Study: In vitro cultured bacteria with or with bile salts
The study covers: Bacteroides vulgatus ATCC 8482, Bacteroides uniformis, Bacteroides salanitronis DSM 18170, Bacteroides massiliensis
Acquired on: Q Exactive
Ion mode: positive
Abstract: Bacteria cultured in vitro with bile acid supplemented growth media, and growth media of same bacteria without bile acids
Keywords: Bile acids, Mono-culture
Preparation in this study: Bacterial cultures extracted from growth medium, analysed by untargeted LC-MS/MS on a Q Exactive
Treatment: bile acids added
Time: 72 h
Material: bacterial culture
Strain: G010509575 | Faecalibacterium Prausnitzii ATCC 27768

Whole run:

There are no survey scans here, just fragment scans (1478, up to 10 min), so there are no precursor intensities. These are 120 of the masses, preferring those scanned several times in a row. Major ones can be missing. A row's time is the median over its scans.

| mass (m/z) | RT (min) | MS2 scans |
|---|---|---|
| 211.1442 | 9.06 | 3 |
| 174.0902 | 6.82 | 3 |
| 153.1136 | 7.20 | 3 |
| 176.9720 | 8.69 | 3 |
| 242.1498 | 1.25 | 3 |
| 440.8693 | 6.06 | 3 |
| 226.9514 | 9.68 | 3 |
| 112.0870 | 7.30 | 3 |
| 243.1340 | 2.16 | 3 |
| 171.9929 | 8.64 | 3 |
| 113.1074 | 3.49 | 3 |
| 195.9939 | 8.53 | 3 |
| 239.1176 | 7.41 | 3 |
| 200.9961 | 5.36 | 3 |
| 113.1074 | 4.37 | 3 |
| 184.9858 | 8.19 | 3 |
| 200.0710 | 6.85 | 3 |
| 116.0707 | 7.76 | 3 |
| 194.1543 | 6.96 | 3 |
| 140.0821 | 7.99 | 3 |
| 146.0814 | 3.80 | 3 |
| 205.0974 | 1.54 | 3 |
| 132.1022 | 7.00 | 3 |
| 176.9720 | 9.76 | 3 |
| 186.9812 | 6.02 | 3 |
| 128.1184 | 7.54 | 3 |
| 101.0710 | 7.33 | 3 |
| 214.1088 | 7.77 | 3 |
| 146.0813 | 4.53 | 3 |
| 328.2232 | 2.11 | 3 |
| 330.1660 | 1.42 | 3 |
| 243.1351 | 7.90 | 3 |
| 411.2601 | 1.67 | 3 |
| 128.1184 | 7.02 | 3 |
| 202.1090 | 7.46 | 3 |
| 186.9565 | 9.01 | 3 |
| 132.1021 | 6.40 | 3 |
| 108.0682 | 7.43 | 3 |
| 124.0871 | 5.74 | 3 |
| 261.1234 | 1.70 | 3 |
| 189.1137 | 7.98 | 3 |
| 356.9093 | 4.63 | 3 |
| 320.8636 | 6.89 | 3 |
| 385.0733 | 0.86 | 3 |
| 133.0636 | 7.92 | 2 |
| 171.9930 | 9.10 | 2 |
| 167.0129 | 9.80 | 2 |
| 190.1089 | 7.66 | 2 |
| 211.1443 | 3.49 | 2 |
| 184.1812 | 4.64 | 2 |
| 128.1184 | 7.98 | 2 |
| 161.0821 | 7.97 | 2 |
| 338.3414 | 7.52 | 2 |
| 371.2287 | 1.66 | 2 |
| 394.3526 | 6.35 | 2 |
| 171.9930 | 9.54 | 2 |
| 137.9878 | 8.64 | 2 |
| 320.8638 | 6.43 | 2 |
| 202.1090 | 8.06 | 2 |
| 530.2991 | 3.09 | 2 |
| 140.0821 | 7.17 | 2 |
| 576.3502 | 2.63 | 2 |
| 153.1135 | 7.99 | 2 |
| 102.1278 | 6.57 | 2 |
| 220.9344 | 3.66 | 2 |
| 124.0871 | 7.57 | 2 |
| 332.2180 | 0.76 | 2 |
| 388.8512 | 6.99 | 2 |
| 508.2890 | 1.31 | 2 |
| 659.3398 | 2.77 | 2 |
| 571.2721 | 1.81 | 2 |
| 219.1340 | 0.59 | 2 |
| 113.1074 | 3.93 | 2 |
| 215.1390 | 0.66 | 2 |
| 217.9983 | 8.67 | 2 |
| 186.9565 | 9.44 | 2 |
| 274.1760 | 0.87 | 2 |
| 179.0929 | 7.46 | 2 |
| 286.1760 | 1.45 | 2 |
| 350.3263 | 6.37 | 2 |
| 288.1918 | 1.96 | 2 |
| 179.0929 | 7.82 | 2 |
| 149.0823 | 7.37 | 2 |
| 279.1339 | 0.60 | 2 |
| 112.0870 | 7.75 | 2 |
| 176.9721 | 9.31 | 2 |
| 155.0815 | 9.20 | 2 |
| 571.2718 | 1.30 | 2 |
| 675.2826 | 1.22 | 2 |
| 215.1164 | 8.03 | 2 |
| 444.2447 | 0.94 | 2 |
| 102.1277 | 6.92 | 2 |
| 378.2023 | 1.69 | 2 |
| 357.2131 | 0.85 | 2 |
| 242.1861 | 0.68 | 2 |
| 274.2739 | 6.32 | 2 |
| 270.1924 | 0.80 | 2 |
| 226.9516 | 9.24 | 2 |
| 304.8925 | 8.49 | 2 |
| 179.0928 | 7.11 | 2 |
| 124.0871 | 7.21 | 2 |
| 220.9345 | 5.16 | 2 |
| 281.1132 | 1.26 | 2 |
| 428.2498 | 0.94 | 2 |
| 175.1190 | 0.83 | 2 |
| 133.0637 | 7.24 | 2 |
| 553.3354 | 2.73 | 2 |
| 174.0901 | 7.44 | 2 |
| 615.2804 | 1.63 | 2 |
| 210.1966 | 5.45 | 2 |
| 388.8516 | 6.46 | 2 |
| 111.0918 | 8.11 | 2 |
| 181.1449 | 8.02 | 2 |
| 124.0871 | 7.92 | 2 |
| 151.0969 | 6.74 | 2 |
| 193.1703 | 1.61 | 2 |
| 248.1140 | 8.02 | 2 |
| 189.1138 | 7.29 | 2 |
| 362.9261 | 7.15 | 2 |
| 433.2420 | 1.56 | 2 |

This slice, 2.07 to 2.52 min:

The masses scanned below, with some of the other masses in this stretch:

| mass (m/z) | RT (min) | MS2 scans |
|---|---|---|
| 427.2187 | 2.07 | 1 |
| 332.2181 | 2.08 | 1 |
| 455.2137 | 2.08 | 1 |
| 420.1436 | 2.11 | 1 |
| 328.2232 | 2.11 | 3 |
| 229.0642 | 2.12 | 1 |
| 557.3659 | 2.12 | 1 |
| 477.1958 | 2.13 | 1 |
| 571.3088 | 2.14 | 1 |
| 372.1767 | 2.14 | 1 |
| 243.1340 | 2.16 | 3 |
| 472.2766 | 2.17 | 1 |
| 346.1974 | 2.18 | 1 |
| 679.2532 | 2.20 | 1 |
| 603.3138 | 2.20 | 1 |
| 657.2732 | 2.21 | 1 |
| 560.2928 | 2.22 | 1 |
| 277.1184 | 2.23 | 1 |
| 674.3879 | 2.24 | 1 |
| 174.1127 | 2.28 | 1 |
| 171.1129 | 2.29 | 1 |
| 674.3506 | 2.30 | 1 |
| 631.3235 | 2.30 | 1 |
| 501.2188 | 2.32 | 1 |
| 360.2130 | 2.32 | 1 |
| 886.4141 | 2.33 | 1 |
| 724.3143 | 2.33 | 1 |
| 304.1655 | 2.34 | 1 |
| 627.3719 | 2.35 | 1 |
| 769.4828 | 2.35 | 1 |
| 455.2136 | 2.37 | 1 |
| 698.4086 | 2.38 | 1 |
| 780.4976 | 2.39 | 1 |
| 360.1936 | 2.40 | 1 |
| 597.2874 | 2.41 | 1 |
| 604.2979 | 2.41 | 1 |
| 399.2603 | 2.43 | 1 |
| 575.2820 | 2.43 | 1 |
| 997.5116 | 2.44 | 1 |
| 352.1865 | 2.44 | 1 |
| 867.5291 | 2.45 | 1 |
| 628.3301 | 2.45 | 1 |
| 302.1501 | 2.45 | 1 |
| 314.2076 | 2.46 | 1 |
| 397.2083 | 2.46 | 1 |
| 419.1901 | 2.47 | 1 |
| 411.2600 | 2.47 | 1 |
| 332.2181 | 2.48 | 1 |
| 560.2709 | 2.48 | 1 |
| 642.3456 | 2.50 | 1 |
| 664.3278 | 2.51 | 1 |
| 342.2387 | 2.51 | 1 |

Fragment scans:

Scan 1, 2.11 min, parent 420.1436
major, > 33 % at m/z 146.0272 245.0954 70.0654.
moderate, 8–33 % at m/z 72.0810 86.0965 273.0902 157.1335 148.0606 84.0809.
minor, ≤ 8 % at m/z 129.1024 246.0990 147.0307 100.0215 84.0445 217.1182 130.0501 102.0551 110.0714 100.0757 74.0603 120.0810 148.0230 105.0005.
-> Likely formula C16H25N3O8S ([M+H]+, ion C16H26N3O8S+). Likely class: Carboxylic acids and derivatives.
Peak assignments:
273.0902: C11H17N2O4S+ (loss of C5H9NO4)
245.0954: C10H17N2O3S+ (loss of C6H9NO5)
157.1335: C8H17N2O+
148.0606: C5H10NO4+
146.0272: C5H8NO2S+
129.1024: C6H13N2O+
100.0215: C4H6NS+
86.0965: C5H12N+
84.0809: C5H10N+
84.0445: C4H6NO+
72.0810: C4H10N+
70.0654: C4H8N+

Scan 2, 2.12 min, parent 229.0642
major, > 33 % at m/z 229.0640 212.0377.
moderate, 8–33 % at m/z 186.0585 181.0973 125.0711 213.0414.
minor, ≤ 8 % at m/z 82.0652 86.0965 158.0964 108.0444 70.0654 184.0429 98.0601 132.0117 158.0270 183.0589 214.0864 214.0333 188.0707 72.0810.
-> Composition C9H13N2O3S+; not identified further. Likely class: Carboxylic acids and derivatives.
Peak assignments:
229.0640: C9H13N2O3S+ (precursor)
212.0377: C9H10NO3S+ (loss of NH3)
186.0585: C8H12NO2S+ (loss of HNCO)
184.0429: C8H10NO2S+ (loss of CH3NO)
181.0973: C9H13N2O2+ (loss of OS)
125.0711: C6H9N2O+ (loss of C3H4O2S)
108.0444: C6H6NO+ (loss of C3H7NO2S)
98.0601: C5H8NO+ (loss of C4H5NO2S)
82.0652: C5H8N+ (loss of C4H5NO3S)
70.0654: C4H8N+ (loss of C5H5NO3S)

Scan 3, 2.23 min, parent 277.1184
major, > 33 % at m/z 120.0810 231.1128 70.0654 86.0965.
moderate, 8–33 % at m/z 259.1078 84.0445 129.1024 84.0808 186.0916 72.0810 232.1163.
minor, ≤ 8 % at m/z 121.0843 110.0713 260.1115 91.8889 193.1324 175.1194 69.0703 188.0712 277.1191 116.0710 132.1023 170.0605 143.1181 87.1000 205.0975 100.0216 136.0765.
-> Composition C14H17N2O4+; not identified further. Likely class: Carboxylic acids and derivatives.
Candidates for C14H16N2O4 [M+H]+, with the chance of each:
3-(5-benzyl-3,6-dioxopiperazin-2-yl)propanoic acid, O=C(O)CCC1NC(=O)C(Cc2ccccc2)NC1=O (0.14)
something else (0.86)
Peak assignments:
277.1191: C14H17N2O4+ (precursor)
259.1078: C14H15N2O3+ (loss of H2O)
231.1128: C13H15N2O2+ (loss of CH2O2)
186.0916: C12H12NO+ (loss of C2H5NO3)
129.1024: C6H13N2O+ (loss of C8H4O3)
120.0810: C8H10N+ (loss of C6H7NO4)
86.0965: C5H12N+ (loss of C9H5NO4)
84.0808: C5H10N+ (loss of C9H7NO4)
84.0445: C4H6NO+ (loss of C10H11NO3)
72.0810: C4H10N+
70.0654: C4H8N+

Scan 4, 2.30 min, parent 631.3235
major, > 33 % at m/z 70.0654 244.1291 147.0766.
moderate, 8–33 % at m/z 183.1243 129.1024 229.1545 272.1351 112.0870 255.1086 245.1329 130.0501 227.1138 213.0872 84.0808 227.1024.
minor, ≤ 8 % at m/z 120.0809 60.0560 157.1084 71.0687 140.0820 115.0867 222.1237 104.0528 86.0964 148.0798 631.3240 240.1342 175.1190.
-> Composition C26H47N8O8S+; not identified further. Likely class: Polypeptides.
Peak assignments:
631.3240: C26H47N8O8S+ (precursor)
244.1291: C10H18N3O4+
229.1545: C11H21N2O3+
227.1138: C9H15N4O3+
227.1024: C10H15N2O4+
222.1237: C11H16N3O2+
183.1243: C8H15N4O+
157.1084: C6H13N4O+
147.0766: C5H11N2O3+
140.0820: C6H10N3O+
130.0501: C5H8NO3+
129.1024: C6H13N2O+
120.0809: C8H10N+
115.0867: C5H11N2O+
112.0870: C5H10N3+
104.0528: C4H10NS+
84.0808: C5H10N+
70.0654: C4H8N+

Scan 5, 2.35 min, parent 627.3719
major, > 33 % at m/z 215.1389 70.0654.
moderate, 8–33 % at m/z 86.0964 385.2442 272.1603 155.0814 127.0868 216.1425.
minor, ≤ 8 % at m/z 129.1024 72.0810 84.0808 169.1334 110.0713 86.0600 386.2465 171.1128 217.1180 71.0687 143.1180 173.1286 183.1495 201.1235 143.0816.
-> Likely formula C29H50N6O9 ([M+H]+, ion C29H51N6O9+). Likely class: Polypeptides.
Peak assignments:
272.1603: C12H22N3O4+
215.1389: C10H19N2O3+
169.1334: C9H17N2O+
155.0814: C7H11N2O2+
129.1024: C6H13N2O+
127.0868: C6H11N2O+
110.0713: C5H8N3+
86.0964: C5H12N+
84.0808: C5H10N+
72.0810: C4H10N+
70.0654: C4H8N+

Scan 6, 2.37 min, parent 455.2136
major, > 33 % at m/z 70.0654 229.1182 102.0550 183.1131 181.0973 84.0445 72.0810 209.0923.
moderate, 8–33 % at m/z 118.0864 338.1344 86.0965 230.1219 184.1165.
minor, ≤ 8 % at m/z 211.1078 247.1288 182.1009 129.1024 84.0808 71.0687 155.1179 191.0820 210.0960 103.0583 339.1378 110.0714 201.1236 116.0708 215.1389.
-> Likely formula C20H30N4O8 ([M+H]+, ion C20H31N4O8+). Likely class: Polypeptides.
Candidates for C20H32N4O9 [M+H-H2O]+, with the chance of each:
CC(C)C(NC(=O)C(CCC(=O)O)NC(=O)C1CCCN1C(=O)C(N)CCC(=O)O)C(=O)O (in silico) (0.10)
something else (0.90)
Peak assignments:
338.1344: C15H20N3O6+ (loss of C5H11NO2)
247.1288: C10H19N2O5+
229.1182: C10H17N2O4+
211.1078: C10H15N2O3+
209.0923: C10H13N2O3+
191.0820: C10H11N2O2+
183.1131: C9H15N2O2+
181.0973: C9H13N2O2+
155.1179: C8H15N2O+
129.1024: C6H13N2O+
118.0864: C5H12NO2+
102.0550: C4H8NO2+
86.0965: C5H12N+
84.0808: C5H10N+
84.0445: C4H6NO+
72.0810: C4H10N+
70.0654: C4H8N+

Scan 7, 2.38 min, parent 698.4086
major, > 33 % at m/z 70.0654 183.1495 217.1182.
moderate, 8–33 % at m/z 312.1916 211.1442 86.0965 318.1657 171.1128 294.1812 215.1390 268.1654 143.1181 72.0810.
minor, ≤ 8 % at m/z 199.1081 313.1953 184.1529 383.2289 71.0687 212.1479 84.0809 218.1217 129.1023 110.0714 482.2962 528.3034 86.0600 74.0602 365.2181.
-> Likely formula C32H55N7O10 ([M+H]+, ion C32H56N7O10+).
Peak assignments:
318.1657: C13H24N3O6+
312.1916: C15H26N3O4+
294.1812: C15H24N3O3+
268.1654: C13H22N3O3+
217.1182: C9H17N2O4+
215.1390: C10H19N2O3+
211.1442: C11H19N2O2+
199.1081: C9H15N2O3+
183.1495: C10H19N2O+
171.1128: C8H15N2O2+
143.1181: C7H15N2O+
86.0965: C5H12N+
72.0810: C4H10N+
70.0654: C4H8N+

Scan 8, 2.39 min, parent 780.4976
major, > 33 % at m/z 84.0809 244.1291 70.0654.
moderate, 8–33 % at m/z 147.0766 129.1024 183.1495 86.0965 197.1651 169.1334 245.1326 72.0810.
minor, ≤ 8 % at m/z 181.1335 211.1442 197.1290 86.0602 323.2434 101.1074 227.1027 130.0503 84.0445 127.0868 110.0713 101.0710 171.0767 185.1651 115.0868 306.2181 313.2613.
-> Small ions: 169.1334 C9H17N2O+, 147.0766 C5H11N2O3+, 129.1024 C6H13N2O+, 86.0965 C5H12N+, 86.0602 C4H8NO+, 84.0809 C5H10N+, 72.0810 C4H10N+, 70.0654 C4H8N+.

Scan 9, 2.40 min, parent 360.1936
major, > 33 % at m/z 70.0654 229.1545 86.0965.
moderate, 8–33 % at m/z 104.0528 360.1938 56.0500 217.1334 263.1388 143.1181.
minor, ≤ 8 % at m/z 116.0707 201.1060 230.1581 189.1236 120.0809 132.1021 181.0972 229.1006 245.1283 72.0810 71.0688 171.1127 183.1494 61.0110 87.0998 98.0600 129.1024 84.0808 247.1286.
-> Likely formula C16H29N3O4S ([M+H]+, ion C16H30N3O4S+).
Candidates for C16H29N3O4S [M+H]+, with the chance of each:
Met-Pro-Leu, CSCCC(N)C(=O)N1CCCC1C(=O)NC(CC(C)C)C(=O)O (0.20)
Met-Pro-Ile, CCC(C)C(NC(=O)C1CCCN1C(=O)C(N)CCSC)C(=O)O (0.17)
something else (0.63)
Peak assignments:
360.1938: C16H30N3O4S+ (precursor)
263.1388: C14H19N2O3+
245.1283: C14H17N2O2+
229.1545: C11H21N2O3+ (loss of C5H9NOS)
229.1006: C10H17N2O2S+ (loss of C6H13NO2)
217.1334: C13H17N2O+
201.1060: C9H17N2OS+ (loss of C7H13NO3)
189.1236: C8H17N2O3+ (loss of C8H13NOS)
181.0972: C9H13N2O2+ (loss of C7H17NO2S)
143.1181: C7H15N2O+
132.1021: C6H14NO2+
120.0809: C8H10N+
116.0707: C5H10NO2+
104.0528: C4H10NS+
86.0965: C5H12N+
72.0810: C4H10N+
70.0654: C4H8N+
56.0500: C3H6N+

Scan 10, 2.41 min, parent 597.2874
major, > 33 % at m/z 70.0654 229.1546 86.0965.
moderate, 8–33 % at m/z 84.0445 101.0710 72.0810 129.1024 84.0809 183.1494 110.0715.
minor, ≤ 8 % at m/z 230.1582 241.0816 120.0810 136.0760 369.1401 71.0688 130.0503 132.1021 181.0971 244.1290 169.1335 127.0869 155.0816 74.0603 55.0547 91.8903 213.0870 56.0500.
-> Likely formula C26H40N6O10 ([M+H]+, ion C26H41N6O10+).
Peak assignments:
369.1401: C15H21N4O7+
241.0816: C10H13N2O5+
229.1546: C11H21N2O3+
183.1494: C10H19N2O+
136.0760: C8H10NO+
132.1021: C6H14NO2+
130.0503: C5H8NO3+
129.1024: C6H13N2O+
120.0810: C8H10N+
110.0715: C5H8N3+
101.0710: C4H9N2O+
86.0965: C5H12N+
84.0809: C5H10N+
84.0445: C4H6NO+
72.0810: C4H10N+
70.0654: C4H8N+

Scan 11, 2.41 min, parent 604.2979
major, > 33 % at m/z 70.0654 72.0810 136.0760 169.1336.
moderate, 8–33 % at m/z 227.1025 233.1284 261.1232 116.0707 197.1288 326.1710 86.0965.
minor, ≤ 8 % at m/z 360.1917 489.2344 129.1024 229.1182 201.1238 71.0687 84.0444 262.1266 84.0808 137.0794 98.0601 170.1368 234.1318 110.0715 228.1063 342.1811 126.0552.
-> [M+H]+ of C29H41N5O9; probably beta-casochemotide-1, CC(C)C(NC(=O)C1CCCN1C(=O)C(N)Cc1ccc(O)cc1)C(=O)NC(CCC(=O)O)C(=O)N1CCCC1C(=O)O or a near isomer. Likely class: Polypeptides.
Peak assignments:
489.2344: C24H33N4O7+ (loss of C5H9NO2)
360.1917: C19H26N3O4+
326.1710: C15H24N3O5+
261.1232: C14H17N2O3+
233.1284: C13H17N2O2+
229.1182: C10H17N2O4+
227.1025: C10H15N2O4+
201.1238: C9H17N2O3+
197.1288: C10H17N2O2+
169.1336: C9H17N2O+
136.0760: C8H10NO+
129.1024: C6H13N2O+
116.0707: C5H10NO2+
86.0965: C5H12N+
84.0444: C4H6NO+
72.0810: C4H10N+
70.0654: C4H8N+

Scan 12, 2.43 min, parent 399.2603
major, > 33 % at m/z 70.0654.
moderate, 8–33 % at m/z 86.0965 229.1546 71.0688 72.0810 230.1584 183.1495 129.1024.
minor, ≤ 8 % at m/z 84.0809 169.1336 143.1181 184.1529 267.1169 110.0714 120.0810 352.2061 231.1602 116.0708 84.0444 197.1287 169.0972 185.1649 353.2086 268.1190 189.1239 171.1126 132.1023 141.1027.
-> Tentatively CCC(C)C(NC(=O)C1CCCN1C(=O)C(NC(=O)C(C)N)C(C)C)C(=O)O or a related isomer (C19H34N4O5, [M+H]+).
Candidates for C19H34N4O5 [M+H]+, with the chance of each:
CCC(C)C(NC(=O)C1CCCN1C(=O)C(NC(=O)C(C)N)C(C)C)C(=O)O (0.12)
CCC(C)C(NC(=O)C1CCCN1C(=O)C(C)NC(=O)C(N)C(C)C)C(=O)O (in silico) (0.04)
something else (0.84)
Peak assignments:
229.1546: C11H21N2O3+ (loss of C8H14N2O2)
183.1495: C10H19N2O+
169.1336: C9H17N2O+
143.1181: C7H15N2O+
129.1024: C6H13N2O+
110.0714: C5H8N3+
86.0965: C5H12N+
84.0809: C5H10N+
72.0810: C4H10N+
70.0654: C4H8N+

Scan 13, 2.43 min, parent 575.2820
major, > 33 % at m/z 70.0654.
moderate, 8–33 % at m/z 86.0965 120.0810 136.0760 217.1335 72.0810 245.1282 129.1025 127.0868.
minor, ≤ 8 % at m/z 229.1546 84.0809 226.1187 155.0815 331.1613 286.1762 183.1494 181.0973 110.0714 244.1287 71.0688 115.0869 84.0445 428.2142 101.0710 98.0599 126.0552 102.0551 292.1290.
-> Tentatively NC(=O)CCC(NC(=O)C1CCCN1C(=O)C1CCCN1C(=O)C(N)Cc1ccccc1)C(=O)NC(CO)C(=O)O or a related isomer (C27H38N6O8, [M+H]+). Likely class: Polypeptides.
Peak assignments:
428.2142: C18H30N5O7+ (loss of C9H9NO)
331.1613: C13H23N4O6+
286.1762: C13H24N3O4+
245.1282: C14H17N2O2+
244.1287: C10H18N3O4+
229.1546: C11H21N2O3+
226.1187: C10H16N3O3+
217.1335: C13H17N2O+
183.1494: C10H19N2O+
181.0973: C9H13N2O2+
155.0815: C7H11N2O2+
136.0760: C8H10NO+
129.1025: C6H13N2O+
127.0868: C6H11N2O+
120.0810: C8H10N+
115.0869: C5H11N2O+
110.0714: C5H8N3+
86.0965: C5H12N+
84.0809: C5H10N+
84.0445: C4H6NO+
72.0810: C4H10N+
70.0654: C4H8N+

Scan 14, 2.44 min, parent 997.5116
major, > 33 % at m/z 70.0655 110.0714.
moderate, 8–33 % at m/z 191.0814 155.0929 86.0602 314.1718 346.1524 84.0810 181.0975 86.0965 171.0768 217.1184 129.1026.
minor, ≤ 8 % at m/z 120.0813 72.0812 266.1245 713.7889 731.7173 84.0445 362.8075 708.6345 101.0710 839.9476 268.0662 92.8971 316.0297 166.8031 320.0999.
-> Small ions: 171.0768 C7H11N2O3+, 155.0929 C6H11N4O+, 129.1026 C6H13N2O+, 120.0813 C8H10N+, 110.0714 C5H8N3+, 101.0710 C4H9N2O+, 86.0965 C5H12N+, 86.0602 C4H8NO+, 84.0810 C5H10N+, 84.0445 C4H6NO+, 72.0812 C4H10N+, 70.0655 C4H8N+.

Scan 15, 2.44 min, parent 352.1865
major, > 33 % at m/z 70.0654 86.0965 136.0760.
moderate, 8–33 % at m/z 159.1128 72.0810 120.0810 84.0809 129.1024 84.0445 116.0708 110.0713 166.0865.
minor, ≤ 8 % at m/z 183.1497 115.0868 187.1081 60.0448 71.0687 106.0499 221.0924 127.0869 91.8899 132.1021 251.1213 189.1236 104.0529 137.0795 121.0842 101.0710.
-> Tentatively Val-Ser-Phe, CC(C)C(N)C(=O)NC(CO)C(=O)NC(Cc1ccccc1)C(=O)O or a related isomer (C17H25N3O5, [M+H]+). Likely class: Polypeptides.
Peak assignments:
221.0924: C11H13N2O3+ (loss of C6H13NO2)
189.1236: C8H17N2O3+ (loss of C9H9NO2)
187.1081: C8H15N2O3+ (loss of C9H11NO2)
183.1497: C10H19N2O+ (loss of C7H7NO4)
166.0865: C9H12NO2+ (loss of C8H14N2O3)
159.1128: C7H15N2O2+ (loss of C10H11NO3)
136.0760: C8H10NO+
132.1021: C6H14NO2+
129.1024: C6H13N2O+
127.0869: C6H11N2O+
120.0810: C8H10N+
116.0708: C5H10NO2+
115.0868: C5H11N2O+
110.0713: C5H8N3+
106.0499: C3H8NO3+
86.0965: C5H12N+
84.0809: C5H10N+
84.0445: C4H6NO+
72.0810: C4H10N+
70.0654: C4H8N+
60.0448: C2H6NO+

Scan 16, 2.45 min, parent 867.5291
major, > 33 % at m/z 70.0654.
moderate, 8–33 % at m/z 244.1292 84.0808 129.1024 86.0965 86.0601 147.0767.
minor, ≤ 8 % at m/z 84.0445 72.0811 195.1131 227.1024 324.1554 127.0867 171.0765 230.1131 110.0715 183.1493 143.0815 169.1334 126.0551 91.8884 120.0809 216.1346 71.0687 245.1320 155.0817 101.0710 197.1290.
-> Small ions: 171.0765 C7H11N2O3+, 147.0767 C5H11N2O3+, 129.1024 C6H13N2O+, 127.0867 C6H11N2O+, 86.0965 C5H12N+, 86.0601 C4H8NO+, 84.0808 C5H10N+, 84.0445 C4H6NO+, 72.0811 C4H10N+, 70.0654 C4H8N+.

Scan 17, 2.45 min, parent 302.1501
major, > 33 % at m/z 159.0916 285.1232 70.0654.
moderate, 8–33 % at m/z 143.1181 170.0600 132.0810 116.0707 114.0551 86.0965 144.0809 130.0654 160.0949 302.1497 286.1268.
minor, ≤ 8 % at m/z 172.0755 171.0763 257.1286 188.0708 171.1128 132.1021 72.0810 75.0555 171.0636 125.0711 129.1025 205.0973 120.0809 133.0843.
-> [M+H]+ of C16H19N3O3; probably trp-pro, NC(Cc1c[nH]c2ccccc12)C(=O)N1CCCC1C(=O)O or a near isomer. Likely class: Carboxylic acids and derivatives.
Peak assignments:
302.1497: C16H20N3O3+ (precursor)
285.1232: C16H17N2O3+ (loss of NH3)
257.1286: C15H17N2O2+ (loss of CH3NO)
188.0708: C11H10NO2+ (loss of C5H10N2O)
172.0755: C11H10NO+ (loss of C5H10N2O2)
171.1128: C8H15N2O2+ (loss of C8H5NO)
171.0763: C7H11N2O3+ (loss of C9H9N)
170.0600: C11H8NO+ (loss of C5H12N2O2)
159.0916: C10H11N2+ (loss of C6H9NO3)
144.0809: C10H10N+ (loss of C6H10N2O3)
143.1181: C7H15N2O+ (loss of C9H5NO2)
132.1021: C6H14NO2+ (loss of C10H6N2O)
132.0810: C9H10N+ (loss of C7H10N2O3)
130.0654: C9H8N+ (loss of C7H12N2O3)
116.0707: C5H10NO2+ (loss of C11H10N2O)
114.0551: C5H8NO2+ (loss of C11H12N2O)
86.0965: C5H12N+
70.0654: C4H8N+

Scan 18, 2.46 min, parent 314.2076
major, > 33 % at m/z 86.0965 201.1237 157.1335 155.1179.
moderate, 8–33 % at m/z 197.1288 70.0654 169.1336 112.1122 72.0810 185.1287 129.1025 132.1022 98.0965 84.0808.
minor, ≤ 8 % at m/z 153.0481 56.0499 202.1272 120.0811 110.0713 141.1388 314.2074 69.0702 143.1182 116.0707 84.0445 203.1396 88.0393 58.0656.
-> Composition C15H28N3O4+; not identified further. Another ion of the same compound would help confirm this.
Peak assignments:
314.2074: C15H28N3O4+ (precursor)
201.1237: C9H17N2O3+ (loss of C6H11NO)
197.1288: C10H17N2O2+ (loss of C5H11NO2)
185.1287: C9H17N2O2+ (loss of C6H11NO2)
169.1336: C9H17N2O+ (loss of C6H11NO3)
157.1335: C8H17N2O+ (loss of C7H11NO3)
155.1179: C8H15N2O+ (loss of C7H13NO3)
143.1182: C7H15N2O+ (loss of C8H13NO3)
141.1388: C8H17N2+ (loss of C7H11NO4)
132.1022: C6H14NO2+ (loss of C9H14N2O2)
129.1025: C6H13N2O+ (loss of C9H15NO3)
120.0811: C8H10N+ (loss of C7H18N2O4)
112.1122: C7H14N+
110.0713: C5H8N3+
98.0965: C6H12N+
86.0965: C5H12N+
84.0808: C5H10N+
72.0810: C4H10N+
70.0654: C4H8N+
69.0702: C5H9+
56.0499: C3H6N+

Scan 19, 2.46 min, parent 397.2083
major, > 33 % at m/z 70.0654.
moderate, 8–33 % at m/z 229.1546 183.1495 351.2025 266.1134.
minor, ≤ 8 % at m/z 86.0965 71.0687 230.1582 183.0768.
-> Likely formula C18H28N4O6 ([M+H]+, ion C18H29N4O6+). Likely class: Polypeptides.
Candidates for C18H28N4O6 [M+H]+, with the chance of each:
CCC(C)C(NC(=O)C1CCCN1C(=O)CNC(=O)C1CCC(=O)N1)C(=O)O (in silico) (0.11)
CC(C)CC(NC(=O)C1CCCN1C(=O)CNC(=O)C1CCC(=O)N1)C(=O)O (in silico) (0.03)
something else (0.86)
Peak assignments:
351.2025: C17H27N4O4+ (loss of CH2O2)
266.1134: C12H16N3O4+ (loss of C6H13NO2)
229.1546: C11H21N2O3+ (loss of C7H8N2O3)
183.1495: C10H19N2O+
86.0965: C5H12N+
70.0654: C4H8N+

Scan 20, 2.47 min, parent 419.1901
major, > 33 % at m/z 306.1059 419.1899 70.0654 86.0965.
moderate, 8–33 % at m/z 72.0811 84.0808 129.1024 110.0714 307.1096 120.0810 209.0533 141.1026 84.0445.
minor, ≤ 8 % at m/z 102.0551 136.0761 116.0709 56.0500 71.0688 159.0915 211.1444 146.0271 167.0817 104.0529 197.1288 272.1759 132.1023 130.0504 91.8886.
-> Appears at about the same time as scan 19, and the two masses fit one molecule, C18H28N4O6, as [M+H]+ there and [M+Na]+ here. That would make the ion C18H28N4NaO6+.
Candidates for C18H28N4O6 [M+Na]+, with the chance of each:
CCC(C)C(NC(=O)C1CCCN1C(=O)CNC(=O)C1CCC(=O)N1)C(=O)O (in silico) (0.10)
CC(C)CC(NC(=O)C1CCCN1C(=O)CNC(=O)C1CCC(=O)N1)C(=O)O (in silico) (0.04)
something else (0.86)
Peak assignments:
419.1899: C18H28N4NaO6+ (precursor)
306.1059: C12H17N3NaO5+ (loss of C6H11NO)
211.1444: C11H19N2O2+
209.0533: C7H10N2NaO4+
159.0915: C10H11N2+
141.1026: C7H13N2O+
136.0761: C8H10NO+
129.1024: C6H13N2O+
120.0810: C8H10N+
116.0709: C5H10NO2+
110.0714: C5H8N3+
102.0551: C4H8NO2+
86.0965: C5H12N+
84.0808: C5H10N+
84.0445: C4H6NO+
72.0811: C4H10N+
70.0654: C4H8N+
56.0500: C3H6N+

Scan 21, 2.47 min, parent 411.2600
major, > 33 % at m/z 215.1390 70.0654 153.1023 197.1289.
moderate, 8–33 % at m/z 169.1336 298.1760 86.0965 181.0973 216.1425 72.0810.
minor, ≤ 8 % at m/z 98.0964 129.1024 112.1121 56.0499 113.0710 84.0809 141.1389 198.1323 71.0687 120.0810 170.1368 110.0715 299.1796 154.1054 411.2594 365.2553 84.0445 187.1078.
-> Likely formula C20H34N4O5 ([M+H]+, ion C20H35N4O5+). Likely class: Polypeptides.
Peak assignments:
411.2594: C20H35N4O5+ (precursor)
298.1760: C14H24N3O4+ (loss of C6H11NO)
215.1390: C10H19N2O3+ (loss of C10H16N2O2)
197.1289: C10H17N2O2+
181.0973: C9H13N2O2+
169.1336: C9H17N2O+
153.1023: C8H13N2O+
141.1389: C8H17N2+
129.1024: C6H13N2O+
113.0710: C5H9N2O+
112.1121: C7H14N+
98.0964: C6H12N+
86.0965: C5H12N+
84.0809: C5H10N+
72.0810: C4H10N+
70.0654: C4H8N+
56.0499: C3H6N+

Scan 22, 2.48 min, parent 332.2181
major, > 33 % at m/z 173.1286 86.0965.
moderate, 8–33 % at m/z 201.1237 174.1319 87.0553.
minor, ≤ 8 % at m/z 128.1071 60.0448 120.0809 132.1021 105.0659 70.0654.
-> Likely formula C15H29N3O5 ([M+H]+, ion C15H30N3O5+). Likely class: Carboxylic acids and derivatives.
Candidates for C15H29N3O5 [M+H]+, with the chance of each:
Ser-Ile-Ile, CCC(C)C(NC(=O)C(NC(=O)C(N)CO)C(C)CC)C(=O)O (0.16)
Ser-Ile-Leu, CCC(C)C(NC(=O)C(N)CO)C(=O)NC(CC(C)C)C(=O)O (0.10)
Ser-Leu-Leu, CC(C)CC(NC(=O)C(CC(C)C)NC(=O)C(N)CO)C(=O)O (0.04)
Ser-Leu-Ile, CCC(C)C(NC(=O)C(CC(C)C)NC(=O)C(N)CO)C(=O)O (0.04)
something else (0.66)
Peak assignments:
201.1237: C9H17N2O3+ (loss of C6H13NO2)
173.1286: C8H17N2O2+ (loss of C7H13NO3)
128.1071: C7H14NO+
120.0809: C8H10N+
87.0553: C3H7N2O+
86.0965: C5H12N+
60.0448: C2H6NO+

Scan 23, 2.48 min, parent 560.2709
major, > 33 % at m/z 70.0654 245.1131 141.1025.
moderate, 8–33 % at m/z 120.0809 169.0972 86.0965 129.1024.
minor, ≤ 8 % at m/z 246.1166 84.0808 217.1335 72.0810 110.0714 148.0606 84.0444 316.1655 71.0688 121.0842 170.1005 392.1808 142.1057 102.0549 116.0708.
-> [M+H]+ of C27H37N5O8; probably CC(N)C(=O)N1CCCC1C(=O)NC(Cc1ccccc1)C(=O)N1CCCC1C(=O)NC(CCC(=O)O)C(=O)O or a near isomer. Likely class: Polypeptides.
Peak assignments:
316.1655: C17H22N3O3+
245.1131: C10H17N2O5+
217.1335: C13H17N2O+
169.0972: C8H13N2O2+
148.0606: C5H10NO4+
141.1025: C7H13N2O+
129.1024: C6H13N2O+
120.0809: C8H10N+
110.0714: C5H8N3+
86.0965: C5H12N+
84.0808: C5H10N+
84.0444: C4H6NO+
72.0810: C4H10N+
70.0654: C4H8N+

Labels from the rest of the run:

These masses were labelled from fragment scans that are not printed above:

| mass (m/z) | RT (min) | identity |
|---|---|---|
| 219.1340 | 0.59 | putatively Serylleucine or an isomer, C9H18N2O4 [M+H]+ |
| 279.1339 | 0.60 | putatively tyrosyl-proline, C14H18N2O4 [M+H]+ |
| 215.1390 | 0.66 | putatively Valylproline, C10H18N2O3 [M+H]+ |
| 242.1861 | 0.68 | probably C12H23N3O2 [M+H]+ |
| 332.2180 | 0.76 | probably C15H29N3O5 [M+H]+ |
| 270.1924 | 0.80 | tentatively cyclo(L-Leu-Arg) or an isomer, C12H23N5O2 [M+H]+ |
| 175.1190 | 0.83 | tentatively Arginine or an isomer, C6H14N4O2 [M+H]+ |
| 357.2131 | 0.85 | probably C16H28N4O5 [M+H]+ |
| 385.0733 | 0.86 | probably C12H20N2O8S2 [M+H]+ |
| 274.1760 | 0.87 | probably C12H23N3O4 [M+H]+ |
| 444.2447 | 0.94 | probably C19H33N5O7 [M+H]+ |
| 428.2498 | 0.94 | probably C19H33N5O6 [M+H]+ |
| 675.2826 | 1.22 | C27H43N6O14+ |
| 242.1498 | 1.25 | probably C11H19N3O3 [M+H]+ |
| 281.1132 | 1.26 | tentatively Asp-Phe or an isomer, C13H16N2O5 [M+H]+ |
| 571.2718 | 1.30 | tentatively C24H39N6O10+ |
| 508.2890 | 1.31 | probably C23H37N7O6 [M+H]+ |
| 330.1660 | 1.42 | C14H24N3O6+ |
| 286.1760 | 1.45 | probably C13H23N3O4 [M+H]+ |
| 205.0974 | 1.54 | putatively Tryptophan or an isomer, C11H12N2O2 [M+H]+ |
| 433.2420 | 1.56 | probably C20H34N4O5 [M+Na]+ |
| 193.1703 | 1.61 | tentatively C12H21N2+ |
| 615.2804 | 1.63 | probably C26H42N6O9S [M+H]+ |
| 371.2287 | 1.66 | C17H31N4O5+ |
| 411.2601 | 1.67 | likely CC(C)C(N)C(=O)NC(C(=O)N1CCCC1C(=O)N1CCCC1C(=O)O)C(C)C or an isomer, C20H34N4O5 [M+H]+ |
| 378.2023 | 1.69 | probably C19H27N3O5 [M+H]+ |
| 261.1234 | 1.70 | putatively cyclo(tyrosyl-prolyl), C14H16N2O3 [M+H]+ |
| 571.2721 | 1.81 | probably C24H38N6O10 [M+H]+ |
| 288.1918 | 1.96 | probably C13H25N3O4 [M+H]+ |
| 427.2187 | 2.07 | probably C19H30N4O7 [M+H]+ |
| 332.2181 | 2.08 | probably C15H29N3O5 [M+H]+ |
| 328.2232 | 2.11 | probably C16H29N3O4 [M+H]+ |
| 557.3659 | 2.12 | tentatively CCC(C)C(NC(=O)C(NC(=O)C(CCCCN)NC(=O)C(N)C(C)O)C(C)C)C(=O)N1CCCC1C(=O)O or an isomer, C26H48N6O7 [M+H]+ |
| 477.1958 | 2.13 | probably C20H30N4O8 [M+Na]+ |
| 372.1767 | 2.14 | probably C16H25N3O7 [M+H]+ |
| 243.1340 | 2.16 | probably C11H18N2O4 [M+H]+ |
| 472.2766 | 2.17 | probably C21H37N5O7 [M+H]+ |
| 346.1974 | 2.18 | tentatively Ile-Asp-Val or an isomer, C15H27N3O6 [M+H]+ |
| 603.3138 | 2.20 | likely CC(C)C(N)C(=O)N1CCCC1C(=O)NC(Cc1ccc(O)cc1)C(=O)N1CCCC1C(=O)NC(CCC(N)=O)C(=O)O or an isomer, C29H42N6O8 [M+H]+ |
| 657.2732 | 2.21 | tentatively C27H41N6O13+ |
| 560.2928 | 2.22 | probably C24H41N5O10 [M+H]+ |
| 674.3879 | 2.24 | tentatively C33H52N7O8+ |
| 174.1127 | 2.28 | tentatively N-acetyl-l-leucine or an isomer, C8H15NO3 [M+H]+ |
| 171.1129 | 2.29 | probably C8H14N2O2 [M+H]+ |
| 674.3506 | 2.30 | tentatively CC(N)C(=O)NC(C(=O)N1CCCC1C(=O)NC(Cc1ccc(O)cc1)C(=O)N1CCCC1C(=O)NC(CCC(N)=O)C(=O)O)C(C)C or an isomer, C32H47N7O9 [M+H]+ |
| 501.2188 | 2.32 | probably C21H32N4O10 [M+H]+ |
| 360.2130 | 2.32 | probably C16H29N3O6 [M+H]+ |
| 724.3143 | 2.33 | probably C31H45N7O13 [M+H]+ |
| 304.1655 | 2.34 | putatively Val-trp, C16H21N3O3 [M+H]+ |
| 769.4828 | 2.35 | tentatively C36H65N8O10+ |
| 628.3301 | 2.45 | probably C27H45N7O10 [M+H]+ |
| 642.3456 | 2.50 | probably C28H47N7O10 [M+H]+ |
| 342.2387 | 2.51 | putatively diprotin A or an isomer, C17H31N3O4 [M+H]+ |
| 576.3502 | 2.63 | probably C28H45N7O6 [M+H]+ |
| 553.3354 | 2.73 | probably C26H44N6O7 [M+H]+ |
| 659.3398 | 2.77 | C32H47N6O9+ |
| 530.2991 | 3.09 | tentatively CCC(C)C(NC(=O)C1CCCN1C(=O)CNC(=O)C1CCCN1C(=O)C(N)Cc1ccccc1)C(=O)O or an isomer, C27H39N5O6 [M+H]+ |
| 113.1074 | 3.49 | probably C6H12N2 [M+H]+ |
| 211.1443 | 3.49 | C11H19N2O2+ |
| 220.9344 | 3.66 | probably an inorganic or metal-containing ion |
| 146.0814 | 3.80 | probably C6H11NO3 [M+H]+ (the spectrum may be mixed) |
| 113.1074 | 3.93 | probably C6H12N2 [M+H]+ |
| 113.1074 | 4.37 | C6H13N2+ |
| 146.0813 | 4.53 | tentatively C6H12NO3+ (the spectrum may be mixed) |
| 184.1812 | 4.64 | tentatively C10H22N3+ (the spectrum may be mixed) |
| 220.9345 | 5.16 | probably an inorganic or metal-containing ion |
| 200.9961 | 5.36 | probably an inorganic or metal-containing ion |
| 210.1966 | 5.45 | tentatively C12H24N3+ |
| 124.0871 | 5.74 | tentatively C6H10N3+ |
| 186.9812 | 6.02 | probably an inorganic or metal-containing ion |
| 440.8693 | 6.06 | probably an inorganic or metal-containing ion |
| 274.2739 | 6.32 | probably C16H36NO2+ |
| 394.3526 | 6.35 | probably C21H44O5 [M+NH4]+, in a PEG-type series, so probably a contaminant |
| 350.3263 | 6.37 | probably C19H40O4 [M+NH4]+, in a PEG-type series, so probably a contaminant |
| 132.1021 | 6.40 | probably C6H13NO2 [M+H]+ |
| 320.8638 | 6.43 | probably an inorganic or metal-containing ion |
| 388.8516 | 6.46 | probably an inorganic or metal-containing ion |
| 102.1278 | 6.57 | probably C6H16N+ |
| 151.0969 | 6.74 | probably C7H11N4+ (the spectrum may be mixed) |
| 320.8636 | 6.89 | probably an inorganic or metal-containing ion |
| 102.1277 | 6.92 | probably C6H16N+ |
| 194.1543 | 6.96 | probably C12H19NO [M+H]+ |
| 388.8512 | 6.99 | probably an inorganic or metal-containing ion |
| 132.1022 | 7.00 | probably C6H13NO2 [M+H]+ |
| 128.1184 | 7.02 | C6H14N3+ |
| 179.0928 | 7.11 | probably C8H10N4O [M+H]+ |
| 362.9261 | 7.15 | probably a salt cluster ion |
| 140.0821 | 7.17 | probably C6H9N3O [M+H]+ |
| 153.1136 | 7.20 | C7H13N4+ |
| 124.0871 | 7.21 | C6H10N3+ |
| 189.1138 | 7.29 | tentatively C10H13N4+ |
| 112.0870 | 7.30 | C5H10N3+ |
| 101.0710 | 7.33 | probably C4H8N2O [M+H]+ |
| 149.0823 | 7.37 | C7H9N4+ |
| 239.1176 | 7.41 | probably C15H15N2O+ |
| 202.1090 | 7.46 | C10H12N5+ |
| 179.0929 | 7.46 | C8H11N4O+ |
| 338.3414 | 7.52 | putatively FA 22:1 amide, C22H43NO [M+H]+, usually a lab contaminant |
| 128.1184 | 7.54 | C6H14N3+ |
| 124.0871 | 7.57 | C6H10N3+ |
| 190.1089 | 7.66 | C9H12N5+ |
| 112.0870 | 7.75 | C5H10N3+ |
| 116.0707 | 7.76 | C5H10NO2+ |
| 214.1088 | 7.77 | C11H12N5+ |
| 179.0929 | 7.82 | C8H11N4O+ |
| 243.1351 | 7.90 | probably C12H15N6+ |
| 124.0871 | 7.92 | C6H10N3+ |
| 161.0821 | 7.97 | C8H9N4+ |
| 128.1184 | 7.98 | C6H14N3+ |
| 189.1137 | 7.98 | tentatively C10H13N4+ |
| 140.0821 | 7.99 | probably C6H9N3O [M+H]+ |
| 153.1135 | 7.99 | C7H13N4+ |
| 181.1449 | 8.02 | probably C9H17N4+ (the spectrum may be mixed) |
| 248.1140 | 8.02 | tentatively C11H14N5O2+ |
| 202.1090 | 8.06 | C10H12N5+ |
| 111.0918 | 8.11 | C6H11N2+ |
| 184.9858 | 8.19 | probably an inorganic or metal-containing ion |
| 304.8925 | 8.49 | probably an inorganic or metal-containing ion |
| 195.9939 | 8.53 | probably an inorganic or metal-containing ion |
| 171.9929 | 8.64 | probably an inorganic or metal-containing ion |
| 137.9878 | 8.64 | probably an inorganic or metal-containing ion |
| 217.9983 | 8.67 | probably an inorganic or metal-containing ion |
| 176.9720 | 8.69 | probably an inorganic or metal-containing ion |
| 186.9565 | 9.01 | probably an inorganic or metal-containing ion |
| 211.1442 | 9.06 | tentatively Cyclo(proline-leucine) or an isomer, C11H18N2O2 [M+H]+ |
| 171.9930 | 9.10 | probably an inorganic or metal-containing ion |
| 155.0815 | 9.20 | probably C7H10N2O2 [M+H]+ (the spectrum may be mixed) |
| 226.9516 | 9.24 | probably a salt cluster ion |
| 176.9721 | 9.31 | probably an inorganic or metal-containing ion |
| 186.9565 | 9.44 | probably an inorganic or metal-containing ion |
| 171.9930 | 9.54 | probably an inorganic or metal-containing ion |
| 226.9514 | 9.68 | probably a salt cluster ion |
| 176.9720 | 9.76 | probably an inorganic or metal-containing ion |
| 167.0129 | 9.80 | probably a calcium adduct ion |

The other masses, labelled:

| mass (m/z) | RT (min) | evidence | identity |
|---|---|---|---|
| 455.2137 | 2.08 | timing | probably [M+H]+ of the molecule that gives 477.1958 (C20H30N4O8) |
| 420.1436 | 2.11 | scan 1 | probably C16H25N3O8S [M+H]+ |
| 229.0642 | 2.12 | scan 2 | C9H13N2O3S+ |
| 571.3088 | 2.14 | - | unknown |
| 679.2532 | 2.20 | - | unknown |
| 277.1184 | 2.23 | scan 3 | C14H17N2O4+ |
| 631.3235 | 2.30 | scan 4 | C26H47N8O8S+ |
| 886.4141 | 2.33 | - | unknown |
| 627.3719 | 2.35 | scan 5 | probably C29H50N6O9 [M+H]+ |
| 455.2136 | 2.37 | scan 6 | probably C20H30N4O8 [M+H]+ |
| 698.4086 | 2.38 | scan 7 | probably C32H55N7O10 [M+H]+ |
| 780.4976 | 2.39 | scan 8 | unknown |
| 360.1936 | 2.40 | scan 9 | probably C16H29N3O4S [M+H]+ |
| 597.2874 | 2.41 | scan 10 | probably C26H40N6O10 [M+H]+ |
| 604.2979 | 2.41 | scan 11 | likely beta-casochemotide-1 or an isomer, C29H41N5O9 [M+H]+ |
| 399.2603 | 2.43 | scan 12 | tentatively CCC(C)C(NC(=O)C1CCCN1C(=O)C(NC(=O)C(C)N)C(C)C)C(=O)O or an isomer, C19H34N4O5 [M+H]+ |
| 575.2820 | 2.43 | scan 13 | tentatively NC(=O)CCC(NC(=O)C1CCCN1C(=O)C1CCCN1C(=O)C(N)Cc1ccccc1)C(=O)NC(CO)C(=O)O or an isomer, C27H38N6O8 [M+H]+ |
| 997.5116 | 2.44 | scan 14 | unknown |
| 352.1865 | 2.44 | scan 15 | tentatively Val-Ser-Phe or an isomer, C17H25N3O5 [M+H]+ |
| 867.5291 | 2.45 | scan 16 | unknown |
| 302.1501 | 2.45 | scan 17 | likely trp-pro or an isomer, C16H19N3O3 [M+H]+ |
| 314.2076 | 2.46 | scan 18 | probably C15H28N3O4+ |
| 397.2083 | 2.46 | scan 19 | probably C18H28N4O6 [M+H]+ |
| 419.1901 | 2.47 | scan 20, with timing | probably [M+Na]+ of the molecule that gives 397.2083 (C18H28N4O6) |
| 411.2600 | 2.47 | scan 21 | probably C20H34N4O5 [M+H]+ |
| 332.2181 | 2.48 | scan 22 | probably C15H29N3O5 [M+H]+ |
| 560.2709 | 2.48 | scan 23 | likely CC(N)C(=O)N1CCCC1C(=O)NC(Cc1ccccc1)C(=O)N1CCCC1C(=O)NC(CCC(=O)O)C(=O)O or an isomer, C27H37N5O8 [M+H]+ |
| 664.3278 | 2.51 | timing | probably [M+Na]+ of the molecule that gives 642.3456 (C28H47N7O10) |
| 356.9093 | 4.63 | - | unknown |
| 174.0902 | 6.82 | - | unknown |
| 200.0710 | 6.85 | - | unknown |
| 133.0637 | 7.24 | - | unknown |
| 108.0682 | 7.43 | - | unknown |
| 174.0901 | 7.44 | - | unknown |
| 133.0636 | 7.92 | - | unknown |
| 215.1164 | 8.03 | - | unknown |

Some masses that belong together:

- At 2.13 min, 2 masses probably come from one molecule, C20H30N4O8: 477.1958 [M+Na]+ and 455.2137 [M+H]+.
- At 2.46 min, 2 masses probably come from one molecule, C18H28N4O6: 397.2083 [M+H]+ and 419.1901 [M+Na]+.
- At 2.50 min, 2 masses probably come from one molecule, C28H47N7O10: 642.3456 [M+H]+ and 664.3278 [M+Na]+.